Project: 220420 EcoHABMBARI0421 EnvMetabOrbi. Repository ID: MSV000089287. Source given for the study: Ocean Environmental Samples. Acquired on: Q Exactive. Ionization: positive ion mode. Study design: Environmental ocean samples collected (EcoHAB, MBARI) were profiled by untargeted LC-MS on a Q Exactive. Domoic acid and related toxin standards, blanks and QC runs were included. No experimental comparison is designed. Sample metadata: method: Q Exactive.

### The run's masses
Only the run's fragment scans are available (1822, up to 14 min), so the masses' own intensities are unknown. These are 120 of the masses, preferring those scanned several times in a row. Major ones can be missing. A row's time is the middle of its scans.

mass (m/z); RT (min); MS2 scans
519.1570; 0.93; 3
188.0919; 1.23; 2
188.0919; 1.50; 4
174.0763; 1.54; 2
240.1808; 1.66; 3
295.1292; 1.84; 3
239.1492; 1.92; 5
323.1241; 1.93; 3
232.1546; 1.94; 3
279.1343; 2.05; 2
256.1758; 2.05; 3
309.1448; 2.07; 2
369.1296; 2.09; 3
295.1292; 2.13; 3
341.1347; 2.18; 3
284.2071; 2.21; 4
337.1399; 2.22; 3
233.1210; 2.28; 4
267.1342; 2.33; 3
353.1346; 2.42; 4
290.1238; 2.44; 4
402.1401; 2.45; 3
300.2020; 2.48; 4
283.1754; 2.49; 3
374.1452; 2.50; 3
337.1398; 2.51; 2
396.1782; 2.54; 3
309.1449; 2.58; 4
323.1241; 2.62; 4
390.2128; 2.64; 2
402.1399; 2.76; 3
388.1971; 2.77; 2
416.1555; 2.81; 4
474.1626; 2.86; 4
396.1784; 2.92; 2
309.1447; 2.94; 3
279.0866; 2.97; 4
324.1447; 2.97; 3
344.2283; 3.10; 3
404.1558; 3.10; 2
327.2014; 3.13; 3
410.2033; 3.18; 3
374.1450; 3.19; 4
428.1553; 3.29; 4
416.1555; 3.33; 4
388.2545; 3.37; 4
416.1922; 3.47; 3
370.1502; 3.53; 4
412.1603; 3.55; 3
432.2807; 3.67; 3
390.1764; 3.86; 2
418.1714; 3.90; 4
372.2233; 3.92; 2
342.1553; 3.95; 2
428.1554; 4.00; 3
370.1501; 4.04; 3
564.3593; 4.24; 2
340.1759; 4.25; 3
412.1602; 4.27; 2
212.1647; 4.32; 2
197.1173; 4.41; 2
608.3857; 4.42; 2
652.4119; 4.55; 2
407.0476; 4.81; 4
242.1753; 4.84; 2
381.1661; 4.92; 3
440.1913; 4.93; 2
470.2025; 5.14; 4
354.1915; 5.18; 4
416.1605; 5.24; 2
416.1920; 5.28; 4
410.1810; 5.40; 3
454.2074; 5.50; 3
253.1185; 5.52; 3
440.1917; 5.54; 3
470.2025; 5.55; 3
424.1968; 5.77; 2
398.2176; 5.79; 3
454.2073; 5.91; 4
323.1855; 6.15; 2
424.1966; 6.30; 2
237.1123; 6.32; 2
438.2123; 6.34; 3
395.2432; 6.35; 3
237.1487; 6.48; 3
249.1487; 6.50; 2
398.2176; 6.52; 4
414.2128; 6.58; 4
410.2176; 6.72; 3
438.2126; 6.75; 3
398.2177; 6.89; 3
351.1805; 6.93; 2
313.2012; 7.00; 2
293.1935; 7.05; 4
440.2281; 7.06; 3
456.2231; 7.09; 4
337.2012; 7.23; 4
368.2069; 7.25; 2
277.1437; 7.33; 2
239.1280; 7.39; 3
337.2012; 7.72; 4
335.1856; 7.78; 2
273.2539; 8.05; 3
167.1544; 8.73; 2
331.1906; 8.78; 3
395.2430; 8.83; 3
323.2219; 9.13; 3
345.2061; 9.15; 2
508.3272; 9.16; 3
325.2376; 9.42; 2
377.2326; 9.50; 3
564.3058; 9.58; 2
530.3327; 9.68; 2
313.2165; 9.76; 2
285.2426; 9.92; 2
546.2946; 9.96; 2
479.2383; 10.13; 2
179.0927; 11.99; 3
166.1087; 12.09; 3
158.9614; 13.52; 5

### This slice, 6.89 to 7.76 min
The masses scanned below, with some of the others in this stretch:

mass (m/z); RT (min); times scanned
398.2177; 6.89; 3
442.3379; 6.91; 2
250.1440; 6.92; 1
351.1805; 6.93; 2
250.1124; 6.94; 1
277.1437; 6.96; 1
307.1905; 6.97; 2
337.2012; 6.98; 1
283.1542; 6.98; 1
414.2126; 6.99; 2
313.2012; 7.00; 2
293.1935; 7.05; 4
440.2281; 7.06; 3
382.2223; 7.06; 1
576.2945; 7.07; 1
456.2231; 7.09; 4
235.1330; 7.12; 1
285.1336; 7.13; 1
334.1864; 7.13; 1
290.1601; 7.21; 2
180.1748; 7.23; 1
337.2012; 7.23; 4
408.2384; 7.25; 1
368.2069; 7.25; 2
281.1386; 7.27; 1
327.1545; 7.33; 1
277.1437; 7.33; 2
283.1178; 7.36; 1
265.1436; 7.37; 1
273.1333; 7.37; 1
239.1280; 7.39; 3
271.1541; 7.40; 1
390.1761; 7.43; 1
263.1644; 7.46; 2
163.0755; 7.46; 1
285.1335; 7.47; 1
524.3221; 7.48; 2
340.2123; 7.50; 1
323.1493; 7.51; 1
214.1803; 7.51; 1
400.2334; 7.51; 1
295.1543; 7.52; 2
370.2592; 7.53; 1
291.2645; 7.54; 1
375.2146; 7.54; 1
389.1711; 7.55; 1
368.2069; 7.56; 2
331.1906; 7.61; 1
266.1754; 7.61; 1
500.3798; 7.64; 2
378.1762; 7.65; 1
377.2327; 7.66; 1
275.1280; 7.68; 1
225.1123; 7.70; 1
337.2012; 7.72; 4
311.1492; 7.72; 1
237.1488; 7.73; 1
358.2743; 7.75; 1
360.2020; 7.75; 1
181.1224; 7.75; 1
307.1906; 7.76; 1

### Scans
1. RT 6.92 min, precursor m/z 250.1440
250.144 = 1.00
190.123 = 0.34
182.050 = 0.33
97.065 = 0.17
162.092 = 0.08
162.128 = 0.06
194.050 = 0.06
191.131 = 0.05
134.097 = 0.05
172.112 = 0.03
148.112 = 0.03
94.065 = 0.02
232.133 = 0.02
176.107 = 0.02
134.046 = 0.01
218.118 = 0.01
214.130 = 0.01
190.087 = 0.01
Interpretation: Composition C14H20NO3+; not identified further. (p = 1.00).
Annotated peaks:
  94.065: C6H8N+ (C8H12O3 lost)
  97.065: C6H9O+ (C8H11NO2 lost)
  134.097: C9H12N+ (C5H8O3 lost)
  148.112: C10H14N+ (C4H6O3 lost)
  162.092: C10H12NO+ (C4H8O2 lost)
  162.128: C11H16N+ (C3H4O3 lost)
  172.112: C12H14N+ (C2H6O3 lost)
  176.107: C11H14NO+ (C3H6O2 lost)
  190.123: C12H16NO+ (C2H4O2 lost)
  191.131: C12H17NO+•
  232.133: C14H18NO2+ (H2O lost)
  250.144: C14H20NO3+ (precursor)

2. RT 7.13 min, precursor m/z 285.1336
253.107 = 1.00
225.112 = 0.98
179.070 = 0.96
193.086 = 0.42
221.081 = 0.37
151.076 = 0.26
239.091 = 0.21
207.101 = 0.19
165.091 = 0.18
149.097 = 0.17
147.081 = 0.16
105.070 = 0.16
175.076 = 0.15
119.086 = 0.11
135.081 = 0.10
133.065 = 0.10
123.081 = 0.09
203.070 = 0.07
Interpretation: C14H21O6+; most likely C14H20O6 as [M+H]+. No structure assigned. (p = 0.99).
Annotated peaks:
  105.070: C8H9+ (C6H12O6 lost)
  119.086: C9H11+ (C5H10O6 lost)
  123.081: C8H11O+ (C6H10O5 lost)
  133.065: C9H9O+ (C5H12O5 lost)
  135.081: C9H11O+ (C5H10O5 lost)
  147.081: C10H11O+ (C4H10O5 lost)
  149.097: C10H13O+ (C4H8O5 lost)
  151.076: C9H11O2+ (C5H10O4 lost)
  165.091: C10H13O2+ (C4H8O4 lost)
  175.076: C11H11O2+
  179.070: C10H11O3+ (C4H10O3 lost)
  193.086: C11H13O3+ (C3H8O3 lost)
  203.070: C12H11O3+
  207.101: C12H15O3+ (C2H6O3 lost)
  221.081: C12H13O4+
  225.112: C12H17O4+ (C2H4O2 lost)
  239.091: C12H15O5+ (C2H6O lost)
  253.107: C13H17O5+ (CH4O lost)

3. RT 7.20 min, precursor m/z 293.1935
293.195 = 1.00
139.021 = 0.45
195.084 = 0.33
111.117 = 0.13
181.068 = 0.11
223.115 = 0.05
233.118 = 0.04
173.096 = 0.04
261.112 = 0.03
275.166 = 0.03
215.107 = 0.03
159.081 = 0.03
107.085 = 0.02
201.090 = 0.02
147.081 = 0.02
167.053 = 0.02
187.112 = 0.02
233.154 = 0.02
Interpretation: Ion formula probably C18H29OS+. This scan alone may not settle the call. (p = 0.87).
Annotated peaks:
  107.085: C8H11+ (C10H18OS lost)
  111.117: C8H15+ (C10H14OS lost)
  139.021: C7H7OS+ (C11H22 lost)
  147.081: C10H11O+ (C8H18S lost)
  159.081: C11H11O+
  167.053: C9H11OS+ (C9H18 lost)
  173.096: C12H13O+
  181.068: C10H13OS+ (C8H16 lost)
  187.112: C13H15O+
  195.084: C11H15OS+ (C7H14 lost)
  223.115: C13H19OS+ (C5H10 lost)
  293.195: C18H29OS+ (precursor)

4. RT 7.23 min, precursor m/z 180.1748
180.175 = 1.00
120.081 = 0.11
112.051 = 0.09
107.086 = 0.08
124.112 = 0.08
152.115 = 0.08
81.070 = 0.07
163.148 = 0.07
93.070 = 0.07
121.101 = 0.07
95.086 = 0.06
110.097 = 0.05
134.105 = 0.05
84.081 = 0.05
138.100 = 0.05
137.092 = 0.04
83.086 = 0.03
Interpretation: Composition C12H22N+; not identified further. (p = 1.00).
Annotated peaks:
  81.070: C6H9+ (C6H13N lost)
  83.086: C6H11+ (C6H11N lost)
  84.081: C5H10N+ (C7H12 lost)
  93.070: C7H9+ (C5H13N lost)
  95.086: C7H11+ (C5H11N lost)
  107.086: C8H11+ (C4H11N lost)
  110.097: C7H12N+ (C5H10 lost)
  121.101: C9H13+ (C3H9N lost)
  124.112: C8H14N+ (C4H8 lost)
  163.148: C12H19+ (NH3 lost)
  180.175: C12H22N+ (precursor)

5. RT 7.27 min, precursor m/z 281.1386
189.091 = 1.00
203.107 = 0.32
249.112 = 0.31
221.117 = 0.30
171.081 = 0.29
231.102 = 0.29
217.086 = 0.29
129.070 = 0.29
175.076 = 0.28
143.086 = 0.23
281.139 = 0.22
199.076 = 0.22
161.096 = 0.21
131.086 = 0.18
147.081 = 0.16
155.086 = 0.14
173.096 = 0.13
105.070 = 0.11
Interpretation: Composition C15H21O5+; not identified further. (p = 1.00).
Annotated peaks:
  105.070: C8H9+ (C7H12O5 lost)
  129.070: C10H9+ (C5H12O5 lost)
  131.086: C10H11+ (C5H10O5 lost)
  143.086: C11H11+ (C4H10O5 lost)
  147.081: C10H11O+ (C5H10O4 lost)
  155.086: C12H11+
  161.096: C11H13O+ (C4H8O4 lost)
  171.081: C12H11O+
  173.096: C12H13O+ (C3H8O4 lost)
  175.076: C11H11O2+ (C4H10O3 lost)
  189.091: C12H13O2+ (C3H8O3 lost)
  199.076: C13H11O2+
  203.107: C13H15O2+ (C2H6O3 lost)
  217.086: C13H13O3+
  221.117: C13H17O3+ (C2H4O2 lost)
  231.102: C14H15O3+
  249.112: C14H17O4+ (CH4O lost)
  281.139: C15H21O5+ (precursor)

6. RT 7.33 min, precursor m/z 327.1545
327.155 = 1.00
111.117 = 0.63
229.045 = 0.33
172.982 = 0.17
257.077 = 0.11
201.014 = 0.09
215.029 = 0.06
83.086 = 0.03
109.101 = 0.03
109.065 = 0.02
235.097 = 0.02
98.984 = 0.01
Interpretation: Low-mass fragments fit 111.117 C8H15+. Ranked ion formulas (unconfirmed): C15H23N2O6+, score 0.12. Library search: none.

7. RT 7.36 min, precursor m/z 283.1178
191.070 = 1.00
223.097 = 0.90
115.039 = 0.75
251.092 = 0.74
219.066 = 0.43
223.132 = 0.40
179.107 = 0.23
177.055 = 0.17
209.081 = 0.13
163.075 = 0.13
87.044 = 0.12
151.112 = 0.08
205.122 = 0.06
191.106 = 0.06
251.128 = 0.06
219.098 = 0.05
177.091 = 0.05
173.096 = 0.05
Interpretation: C14H19O6+; most likely C14H18O6 as [M+H]+. No structure assigned. (p = 0.93).
Annotated peaks:
  87.044: C4H7O2+ (C10H12O4 lost)
  115.039: C5H7O3+ (C9H12O3 lost)
  151.112: C10H15O+ (C4H4O5 lost)
  163.075: C10H11O2+ (C4H8O4 lost)
  173.096: C12H13O+ (C2H6O5 lost)
  177.055: C10H9O3+ (C4H10O3 lost)
  177.091: C11H13O2+ (C3H6O4 lost)
  179.107: C11H15O2+ (C3H4O4 lost)
  191.070: C11H11O3+ (C3H8O3 lost)
  191.106: C12H15O2+ (C2H4O4 lost)
  205.122: C13H17O2+ (CH2O4 lost)
  209.081: C11H13O4+ (C3H6O2 lost)
  219.066: C12H11O4+
  223.097: C12H15O4+ (C2H4O2 lost)
  251.092: C13H15O5+ (CH4O lost)

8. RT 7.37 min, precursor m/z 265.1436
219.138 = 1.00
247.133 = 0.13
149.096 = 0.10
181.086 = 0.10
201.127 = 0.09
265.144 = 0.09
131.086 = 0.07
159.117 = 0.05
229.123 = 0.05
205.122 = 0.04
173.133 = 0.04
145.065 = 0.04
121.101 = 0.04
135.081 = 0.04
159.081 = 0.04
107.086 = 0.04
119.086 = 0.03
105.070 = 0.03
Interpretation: C15H21O4+; most likely C15H20O4 as [M+H]+. No structure assigned. (p = 0.92).
Ranked candidates for C15H20O4 [M+H]+:
  CC(C(=O)O)=C1CCC2(C)CCC(=O)C(C)C2C1=O 0.27
  C=C1C(=O)OCC1CC=C(C)CC1CC(C)C(=O)O1 0.14
  none of these 0.59
Annotated peaks:
  131.086: C10H11+ (C5H10O4 lost)
  145.065: C10H9O+ (C5H12O3 lost)
  149.096: C10H13O+ (C5H8O3 lost)
  159.117: C12H15+ (C3H6O4 lost)
  173.133: C13H17+ (C2H4O4 lost)
  181.086: C10H13O3+ (C5H8O lost)
  201.127: C14H17O+ (CH2O2 + H2O lost)
  205.122: C13H17O2+ (C2H4O2 lost)
  219.138: C14H19O2+ (CH2O2 lost)
  229.123: C15H17O2+ (2 H2O lost)
  247.133: C15H19O3+ (H2O lost)
  265.144: C15H21O4+ (precursor)

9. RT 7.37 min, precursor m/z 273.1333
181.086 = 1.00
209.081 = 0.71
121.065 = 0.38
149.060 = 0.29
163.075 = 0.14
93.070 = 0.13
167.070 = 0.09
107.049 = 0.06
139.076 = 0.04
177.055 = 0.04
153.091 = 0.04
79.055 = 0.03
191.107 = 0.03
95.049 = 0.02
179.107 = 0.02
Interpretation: C13H21O6+; most likely C13H20O6 as [M+H]+. No structure assigned. (p = 0.98).
Ranked candidates for C13H20O6 [M+H]+:
  trimethyl (E)-hept-3-ene-1,1,7-tricarboxylate, COC(=O)CCCC=CCC(C(=O)OC)C(=O)OC 0.12
  C=C(C(=O)OC)C(CCCCC(=O)OC)C(=O)OC (in silico) 0.05
  none of these 0.83
Annotated peaks:
  93.070: C7H9+ (C6H12O6 lost)
  107.049: C7H7O+ (C6H14O5 lost)
  121.065: C8H9O+ (C5H12O5 lost)
  139.076: C8H11O2+ (C5H10O4 lost)
  149.060: C9H9O2+
  153.091: C9H13O2+ (C4H8O4 lost)
  163.075: C10H11O2+
  167.070: C9H11O3+ (C4H10O3 lost)
  177.055: C10H9O3+
  181.086: C10H13O3+ (C3H8O3 lost)
  209.081: C11H13O4+

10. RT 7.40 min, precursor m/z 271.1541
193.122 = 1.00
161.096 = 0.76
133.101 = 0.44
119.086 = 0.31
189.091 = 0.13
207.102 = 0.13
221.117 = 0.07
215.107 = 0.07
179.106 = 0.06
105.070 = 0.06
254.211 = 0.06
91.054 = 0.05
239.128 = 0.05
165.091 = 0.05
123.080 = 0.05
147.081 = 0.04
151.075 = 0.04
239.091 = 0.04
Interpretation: C14H23O5+; most likely C14H22O5 as [M+H]+. No structure assigned. (p = 0.92).
Annotated peaks:
  91.054: C7H7+ (C7H16O5 lost)
  105.070: C8H9+ (C6H14O5 lost)
  119.086: C9H11+ (C5H12O5 lost)
  123.080: C8H11O+ (C6H12O4 lost)
  133.101: C10H13+ (C4H10O5 lost)
  147.081: C10H11O+
  151.075: C9H11O2+ (C5H12O3 lost)
  161.096: C11H13O+
  165.091: C10H13O2+ (C4H10O3 lost)
  179.106: C11H15O2+ (C3H8O3 lost)
  189.091: C12H13O2+
  193.122: C12H17O2+ (C2H6O3 lost)
  207.102: C12H15O3+
  221.117: C13H17O3+
  239.128: C13H19O4+ (CH4O lost)

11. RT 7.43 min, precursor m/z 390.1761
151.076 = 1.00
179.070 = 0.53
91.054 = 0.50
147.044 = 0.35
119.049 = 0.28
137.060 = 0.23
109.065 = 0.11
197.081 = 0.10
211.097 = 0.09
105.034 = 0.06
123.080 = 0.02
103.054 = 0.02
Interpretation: C17H28NO9+; most likely C17H24O9 as [M+NH4]+. No structure assigned. (p = 0.99).
Annotated peaks:
  91.054: C7H7+
  105.034: C7H5O+
  109.065: C7H9O+
  119.049: C8H7O+
  137.060: C8H9O2+
  147.044: C9H7O2+
  151.076: C9H11O2+
  179.070: C10H11O3+
  197.081: C10H13O4+ (C7H15NO5 lost)
  211.097: C11H15O4+ (C6H13NO5 lost)

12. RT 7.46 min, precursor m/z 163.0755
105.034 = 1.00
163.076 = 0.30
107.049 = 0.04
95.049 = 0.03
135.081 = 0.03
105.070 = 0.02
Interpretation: Composition C10H11O2+; not identified further. (p = 1.00).
Annotated peaks:
  105.034: C7H5O+ (C3H6O lost)
  107.049: C7H7O+ (C3H4O lost)
  163.076: C10H11O2+ (precursor)

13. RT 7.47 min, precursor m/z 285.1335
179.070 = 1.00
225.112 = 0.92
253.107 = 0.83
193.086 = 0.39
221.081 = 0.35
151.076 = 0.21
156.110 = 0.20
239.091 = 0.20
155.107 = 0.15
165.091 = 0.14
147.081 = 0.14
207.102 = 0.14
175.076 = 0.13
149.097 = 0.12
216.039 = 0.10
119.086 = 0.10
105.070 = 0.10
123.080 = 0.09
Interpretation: C14H21O6+; most likely C14H20O6 as [M+H]+. No structure assigned. (p = 0.98).
Annotated peaks:
  105.070: C8H9+ (C6H12O6 lost)
  119.086: C9H11+ (C5H10O6 lost)
  123.080: C8H11O+ (C6H10O5 lost)
  147.081: C10H11O+ (C4H10O5 lost)
  149.097: C10H13O+ (C4H8O5 lost)
  151.076: C9H11O2+ (C5H10O4 lost)
  155.107: C9H15O2+ (C5H6O4 lost)
  165.091: C10H13O2+ (C4H8O4 lost)
  175.076: C11H11O2+
  179.070: C10H11O3+ (C4H10O3 lost)
  193.086: C11H13O3+ (C3H8O3 lost)
  207.102: C12H15O3+ (C2H6O3 lost)
  221.081: C12H13O4+
  225.112: C12H17O4+ (C2H4O2 lost)
  239.091: C12H15O5+ (C2H6O lost)
  253.107: C13H17O5+ (CH4O lost)

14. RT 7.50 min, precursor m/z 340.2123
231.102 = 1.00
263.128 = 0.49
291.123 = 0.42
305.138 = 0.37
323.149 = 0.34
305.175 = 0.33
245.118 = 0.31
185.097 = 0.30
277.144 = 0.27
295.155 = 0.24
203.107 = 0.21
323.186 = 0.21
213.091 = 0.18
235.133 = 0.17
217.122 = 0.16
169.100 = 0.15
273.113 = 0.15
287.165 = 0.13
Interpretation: C18H30NO5+; most likely C18H26O5 as [M+NH4]+. No structure assigned. (p = 0.84).
Annotated peaks:
  169.100: C13H13+
  185.097: C13H13O+
  235.133: C14H19O3+ (C4H11NO2 lost)
  245.118: C15H17O3+
  263.128: C15H19O4+
  277.144: C16H21O4+
  287.165: C18H23O3+ (2 H2O + NH3 lost)
  295.155: C16H23O5+ (C2H7N lost)
  305.175: C18H25O4+ (H2O + NH3 lost)
  323.186: C18H27O5+ (NH3 lost)

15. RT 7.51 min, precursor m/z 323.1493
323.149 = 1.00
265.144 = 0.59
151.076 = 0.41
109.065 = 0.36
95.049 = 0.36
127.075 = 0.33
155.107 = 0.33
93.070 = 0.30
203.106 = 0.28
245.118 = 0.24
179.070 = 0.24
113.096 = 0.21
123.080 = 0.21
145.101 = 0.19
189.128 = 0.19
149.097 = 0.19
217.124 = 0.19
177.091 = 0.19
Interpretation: Composition C17H23O6+; not identified further. (p = 1.00).
Annotated peaks:
  93.070: C7H9+
  95.049: C6H7O+
  109.065: C7H9O+
  113.096: C7H13O+
  123.080: C8H11O+
  127.075: C7H11O2+ (C10H12O4 lost)
  145.101: C11H13+ (C6H10O6 lost)
  149.097: C10H13O+ (C7H10O5 lost)
  151.076: C9H11O2+ (C8H12O4 lost)
  155.107: C9H15O2+ (C8H8O4 lost)
  177.091: C11H13O2+ (C6H10O4 lost)
  179.070: C10H11O3+ (C7H12O3 lost)
  189.128: C13H17O+ (C4H6O5 lost)
  203.106: C13H15O2+ (C4H8O4 lost)
  245.118: C15H17O3+ (C2H6O3 lost)
  265.144: C15H21O4+ (C2H2O2 lost)
  323.149: C17H23O6+ (precursor)

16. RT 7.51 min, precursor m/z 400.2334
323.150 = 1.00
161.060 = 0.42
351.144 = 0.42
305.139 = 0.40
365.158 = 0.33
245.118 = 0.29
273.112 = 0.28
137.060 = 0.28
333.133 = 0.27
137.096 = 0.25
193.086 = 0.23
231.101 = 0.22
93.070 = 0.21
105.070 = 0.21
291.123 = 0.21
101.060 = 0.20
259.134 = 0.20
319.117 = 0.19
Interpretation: Ion formula probably C20H34NO7+. (p = 0.81).
Annotated peaks:
  93.070: C7H9+
  101.060: C5H9O2+
  105.070: C8H9+
  137.060: C8H9O2+
  137.096: C9H13O+
  161.060: C10H9O2+
  193.086: C11H13O3+
  305.139: C17H21O5+
  323.150: C17H23O6+

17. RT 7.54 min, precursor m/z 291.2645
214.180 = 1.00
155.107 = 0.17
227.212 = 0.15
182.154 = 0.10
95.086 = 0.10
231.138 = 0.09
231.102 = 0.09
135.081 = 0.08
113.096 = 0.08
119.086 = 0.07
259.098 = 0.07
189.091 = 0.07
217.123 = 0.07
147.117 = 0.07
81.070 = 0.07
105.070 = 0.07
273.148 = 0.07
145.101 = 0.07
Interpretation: Low-mass fragments fit 113.096 C7H13O+, 81.070 C6H9+. Ranked ion formulas (unconfirmed): C15H35N2O3+, score 0.11. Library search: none.

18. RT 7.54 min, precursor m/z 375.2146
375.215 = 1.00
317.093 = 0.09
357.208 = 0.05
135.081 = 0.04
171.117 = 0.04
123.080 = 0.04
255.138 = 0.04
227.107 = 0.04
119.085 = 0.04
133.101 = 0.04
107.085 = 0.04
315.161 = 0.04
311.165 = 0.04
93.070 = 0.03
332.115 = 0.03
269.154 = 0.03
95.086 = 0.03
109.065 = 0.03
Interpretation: Ion formula probably C20H32NaO5+. (p = 0.85).
Annotated peaks:
  93.070: C7H9+
  95.086: C7H11+
  107.085: C8H11+
  109.065: C7H9O+
  119.085: C9H11+
  123.080: C8H11O+
  133.101: C10H13+
  135.081: C9H11O+
  171.117: C13H15+
  255.138: C17H19O2+
  269.154: C18H21O2+
  375.215: C20H32NaO5+ (precursor)

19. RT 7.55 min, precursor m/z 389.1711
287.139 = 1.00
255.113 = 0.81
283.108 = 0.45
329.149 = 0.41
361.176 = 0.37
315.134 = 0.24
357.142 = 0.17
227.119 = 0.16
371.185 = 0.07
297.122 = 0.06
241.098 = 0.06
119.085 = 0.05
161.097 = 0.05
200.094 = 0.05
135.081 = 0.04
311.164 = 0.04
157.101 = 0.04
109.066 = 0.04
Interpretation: C20H25N2O6+; most likely C20H24N2O6 as [M+H]+. No structure assigned. (p = 0.89).
Annotated peaks:
  109.066: C7H9O+
  119.085: C9H11+
  135.081: C9H11O+
  157.101: C12H13+
  161.097: C11H13O+
  241.098: C14H13N2O2+ (C6H12O4 lost)
  255.113: C15H15N2O2+ (C5H10O4 lost)
  283.108: C16H15N2O3+ (C4H10O3 lost)
  287.139: C16H19N2O3+ (C4H6O3 lost)
  315.134: C17H19N2O4+ (C3H6O2 lost)
  329.149: C18H21N2O4+ (C2H4O2 lost)
  361.176: C19H25N2O5+ (CO lost)

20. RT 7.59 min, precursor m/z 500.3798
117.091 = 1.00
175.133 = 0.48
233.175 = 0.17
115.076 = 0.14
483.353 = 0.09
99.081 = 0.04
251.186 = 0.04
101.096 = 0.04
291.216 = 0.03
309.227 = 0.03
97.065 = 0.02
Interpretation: Likely PPG (8), CC(O)COC(C)COC(C)COC(C)COC(C)COC(C)COC(C)COC(C)CO (C24H50O9, [M+NH4]+). (p = 0.77). Likely class: Organooxygen compounds.
Ranked candidates for C24H50O9 [M+NH4]+:
  PPG (8), CC(O)COC(C)COC(C)COC(C)COC(C)COC(C)COC(C)COC(C)CO 0.77
  OCCCOCCCOCCCOCCCOCCCOCCCOCCCOCCCO 0.05
  CC(O)COC(C)COC(C)COC(C)COCC(C)OCC(C)OCC(C)OCC(C)O 0.04
  none of these 0.14
Annotated peaks:
  99.081: C6H11O+
  115.076: C6H11O2+
  117.091: C6H13O2+
  175.133: C9H19O3+
  233.175: C12H25O4+
  483.353: C24H51O9+ (NH3 lost)

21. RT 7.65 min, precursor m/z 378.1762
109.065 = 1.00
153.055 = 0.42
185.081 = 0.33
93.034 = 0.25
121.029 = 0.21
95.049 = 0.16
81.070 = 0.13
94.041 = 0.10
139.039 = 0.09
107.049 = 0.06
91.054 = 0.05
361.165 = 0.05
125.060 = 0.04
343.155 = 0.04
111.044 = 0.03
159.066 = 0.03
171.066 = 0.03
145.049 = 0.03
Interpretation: C16H28NO9+; most likely C16H24O9 as [M+NH4]+. No structure assigned. (p = 0.87).
Annotated peaks:
  81.070: C6H9+
  91.054: C7H7+
  93.034: C6H5O+
  95.049: C6H7O+
  107.049: C7H7O+
  109.065: C7H9O+
  121.029: C7H5O2+
  139.039: C7H7O3+
  153.055: C8H9O3+
  185.081: C9H13O4+ (C7H15NO5 lost)

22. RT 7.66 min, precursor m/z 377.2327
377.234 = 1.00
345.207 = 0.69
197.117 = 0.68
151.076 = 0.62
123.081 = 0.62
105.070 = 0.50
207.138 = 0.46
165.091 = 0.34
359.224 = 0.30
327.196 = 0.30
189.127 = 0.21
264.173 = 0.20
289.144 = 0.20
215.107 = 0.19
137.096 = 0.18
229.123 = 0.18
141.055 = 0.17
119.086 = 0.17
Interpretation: Composition C22H33O5+; not identified further. (p = 1.00).
Annotated peaks:
  105.070: C8H9+
  119.086: C9H11+
  123.081: C8H11O+
  137.096: C9H13O+
  141.055: C7H9O3+
  151.076: C9H11O2+
  165.091: C10H13O2+
  189.127: C13H17O+ (C9H16O4 lost)
  197.117: C11H17O3+ (C11H16O2 lost)
  207.138: C13H19O2+ (C9H14O3 lost)
  215.107: C14H15O2+ (C8H18O3 lost)
  229.123: C15H17O2+ (C7H16O3 lost)
  264.173: C16H24O3+•
  289.144: C17H21O4+ (C5H12O lost)
  327.196: C21H27O3+
  345.207: C21H29O4+ (CH4O lost)
  377.234: C22H33O5+ (precursor)

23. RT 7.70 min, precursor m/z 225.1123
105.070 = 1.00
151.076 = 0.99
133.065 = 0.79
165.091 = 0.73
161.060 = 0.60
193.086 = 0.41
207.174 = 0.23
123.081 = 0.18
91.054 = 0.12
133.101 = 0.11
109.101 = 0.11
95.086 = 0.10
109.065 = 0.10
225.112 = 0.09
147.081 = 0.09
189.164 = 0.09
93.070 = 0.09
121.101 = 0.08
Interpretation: Composition C12H17O4+; not identified further. (p = 1.00).
Annotated peaks:
  91.054: C7H7+ (C5H10O4 lost)
  93.070: C7H9+ (C5H8O4 lost)
  95.086: C7H11+ (C5H6O4 lost)
  105.070: C8H9+ (C4H8O4 lost)
  109.065: C7H9O+ (C5H8O3 lost)
  109.101: C8H13+ (C4H4O4 lost)
  121.101: C9H13+ (C3H4O4 lost)
  123.081: C8H11O+ (C4H6O3 lost)
  133.065: C9H9O+ (C3H8O3 lost)
  133.101: C10H13+ (C2H4O4 lost)
  147.081: C10H11O+ (C2H6O3 lost)
  151.076: C9H11O2+ (C3H6O2 lost)
  161.060: C10H9O2+
  165.091: C10H13O2+ (C2H4O2 lost)
  193.086: C11H13O3+ (CH4O lost)
  225.112: C12H17O4+ (precursor)

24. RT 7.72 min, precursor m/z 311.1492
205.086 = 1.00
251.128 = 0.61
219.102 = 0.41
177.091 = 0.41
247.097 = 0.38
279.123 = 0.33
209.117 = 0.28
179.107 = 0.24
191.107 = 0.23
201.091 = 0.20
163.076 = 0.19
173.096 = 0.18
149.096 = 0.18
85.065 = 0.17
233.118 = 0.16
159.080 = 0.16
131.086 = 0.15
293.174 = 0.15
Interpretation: Composition C16H23O6+; not identified further. (p = 1.00).
Annotated peaks:
  85.065: C5H9O+
  131.086: C10H11+ (C6H12O6 lost)
  149.096: C10H13O+ (C6H10O5 lost)
  159.080: C11H11O+ (C5H12O5 lost)
  163.076: C10H11O2+ (C6H12O4 lost)
  173.096: C12H13O+ (C4H10O5 lost)
  177.091: C11H13O2+ (C5H10O4 lost)
  179.107: C11H15O2+ (C5H8O4 lost)
  191.107: C12H15O2+ (C4H8O4 lost)
  201.091: C13H13O2+
  205.086: C12H13O3+ (C4H10O3 lost)
  209.117: C12H17O3+ (C4H6O3 lost)
  219.102: C13H15O3+ (C3H8O3 lost)
  233.118: C14H17O3+ (C2H6O3 lost)
  247.097: C14H15O4+
  251.128: C14H19O4+ (C2H4O2 lost)
  279.123: C15H19O5+ (CH4O lost)

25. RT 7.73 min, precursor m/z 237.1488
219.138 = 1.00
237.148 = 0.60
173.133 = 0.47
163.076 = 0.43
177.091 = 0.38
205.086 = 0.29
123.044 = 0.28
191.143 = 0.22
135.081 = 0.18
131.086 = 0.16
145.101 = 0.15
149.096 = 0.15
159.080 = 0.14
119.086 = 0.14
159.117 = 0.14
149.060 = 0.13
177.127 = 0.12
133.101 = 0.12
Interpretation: Level 3: related to the [M+H-H2O]+ ion of Walleminone, C=C1CC(O)C(O)C(C)C(=O)CC2C1CC2(C)C, with +O -CH2 (+1.9793 Da). (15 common, 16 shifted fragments) Ion formula C14H21O3+. The link is tentative.
Annotated peaks:
  119.086: C9H11+ (C5H10O3 lost)
  123.044: C7H7O2+ (C7H14O lost)
  131.086: C10H11+ (C4H10O3 lost)
  133.101: C10H13+ (C4H8O3 lost)
  135.081: C9H11O+ (C5H10O2 lost)
  145.101: C11H13+ (C3H8O3 lost)
  149.060: C9H9O2+ (C5H12O lost)
  149.096: C10H13O+ (C4H8O2 lost)
  159.080: C11H11O+
  159.117: C12H15+ (C2H6O3 lost)
  163.076: C10H11O2+ (C4H10O lost)
  173.133: C13H17+ (CH2O2 + H2O lost)
  177.091: C11H13O2+ (C3H8O lost)
  177.127: C12H17O+ (C2H4O2 lost)
  191.143: C13H19O+ (CH2O2 lost)
  219.138: C14H19O2+ (H2O lost)
  237.148: C14H21O3+ (precursor)

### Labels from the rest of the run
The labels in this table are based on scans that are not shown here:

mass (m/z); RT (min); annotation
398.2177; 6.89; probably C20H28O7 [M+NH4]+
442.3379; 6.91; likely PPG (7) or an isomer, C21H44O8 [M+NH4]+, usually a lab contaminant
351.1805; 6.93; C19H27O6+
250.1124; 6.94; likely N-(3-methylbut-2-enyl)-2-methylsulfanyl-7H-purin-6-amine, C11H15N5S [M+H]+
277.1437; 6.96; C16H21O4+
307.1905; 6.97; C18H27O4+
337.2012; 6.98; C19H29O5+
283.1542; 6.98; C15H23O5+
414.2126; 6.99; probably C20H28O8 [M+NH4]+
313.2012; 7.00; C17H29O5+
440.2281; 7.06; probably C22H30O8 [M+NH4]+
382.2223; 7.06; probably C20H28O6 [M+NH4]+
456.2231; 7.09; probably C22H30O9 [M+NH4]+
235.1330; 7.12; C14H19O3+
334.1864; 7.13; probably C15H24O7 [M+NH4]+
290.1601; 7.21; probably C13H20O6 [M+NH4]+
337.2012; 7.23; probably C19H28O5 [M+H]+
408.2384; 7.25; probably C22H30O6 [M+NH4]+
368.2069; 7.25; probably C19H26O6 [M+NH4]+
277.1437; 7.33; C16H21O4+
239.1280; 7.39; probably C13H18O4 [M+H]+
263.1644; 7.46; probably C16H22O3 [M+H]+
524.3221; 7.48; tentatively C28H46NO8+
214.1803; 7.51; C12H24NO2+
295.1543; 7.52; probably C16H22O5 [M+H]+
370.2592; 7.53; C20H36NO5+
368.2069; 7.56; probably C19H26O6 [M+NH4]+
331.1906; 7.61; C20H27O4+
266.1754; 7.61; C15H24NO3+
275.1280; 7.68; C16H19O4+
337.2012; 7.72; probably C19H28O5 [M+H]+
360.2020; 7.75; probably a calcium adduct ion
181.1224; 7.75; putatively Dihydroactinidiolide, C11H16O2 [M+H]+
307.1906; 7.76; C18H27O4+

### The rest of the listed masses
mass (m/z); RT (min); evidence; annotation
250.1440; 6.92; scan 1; C14H20NO3+
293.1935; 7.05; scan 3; tentatively C18H29OS+
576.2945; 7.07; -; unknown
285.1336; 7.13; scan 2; probably C14H20O6 [M+H]+
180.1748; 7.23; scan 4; C12H22N+
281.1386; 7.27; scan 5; C15H21O5+
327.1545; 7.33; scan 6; unknown
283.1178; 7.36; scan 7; probably C14H18O6 [M+H]+
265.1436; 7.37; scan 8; probably C15H20O4 [M+H]+
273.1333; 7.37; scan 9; probably C13H20O6 [M+H]+
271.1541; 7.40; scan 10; probably C14H22O5 [M+H]+
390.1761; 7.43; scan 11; probably C17H24O9 [M+NH4]+
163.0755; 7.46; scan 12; C10H11O2+
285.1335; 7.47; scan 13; probably C14H20O6 [M+H]+
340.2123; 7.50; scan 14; probably C18H26O5 [M+NH4]+
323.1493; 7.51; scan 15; C17H23O6+
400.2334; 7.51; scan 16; tentatively C20H34NO7+
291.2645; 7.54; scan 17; unknown
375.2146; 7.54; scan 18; tentatively C20H32NaO5+
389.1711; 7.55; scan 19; probably C20H24N2O6 [M+H]+
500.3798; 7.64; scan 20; likely PPG (8), C24H50O9 [M+NH4]+, usually a lab contaminant
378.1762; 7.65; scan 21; probably C16H24O9 [M+NH4]+
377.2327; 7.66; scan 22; C22H33O5+
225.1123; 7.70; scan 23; C12H17O4+
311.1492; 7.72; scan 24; C16H23O6+
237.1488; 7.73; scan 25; C14H21O3+
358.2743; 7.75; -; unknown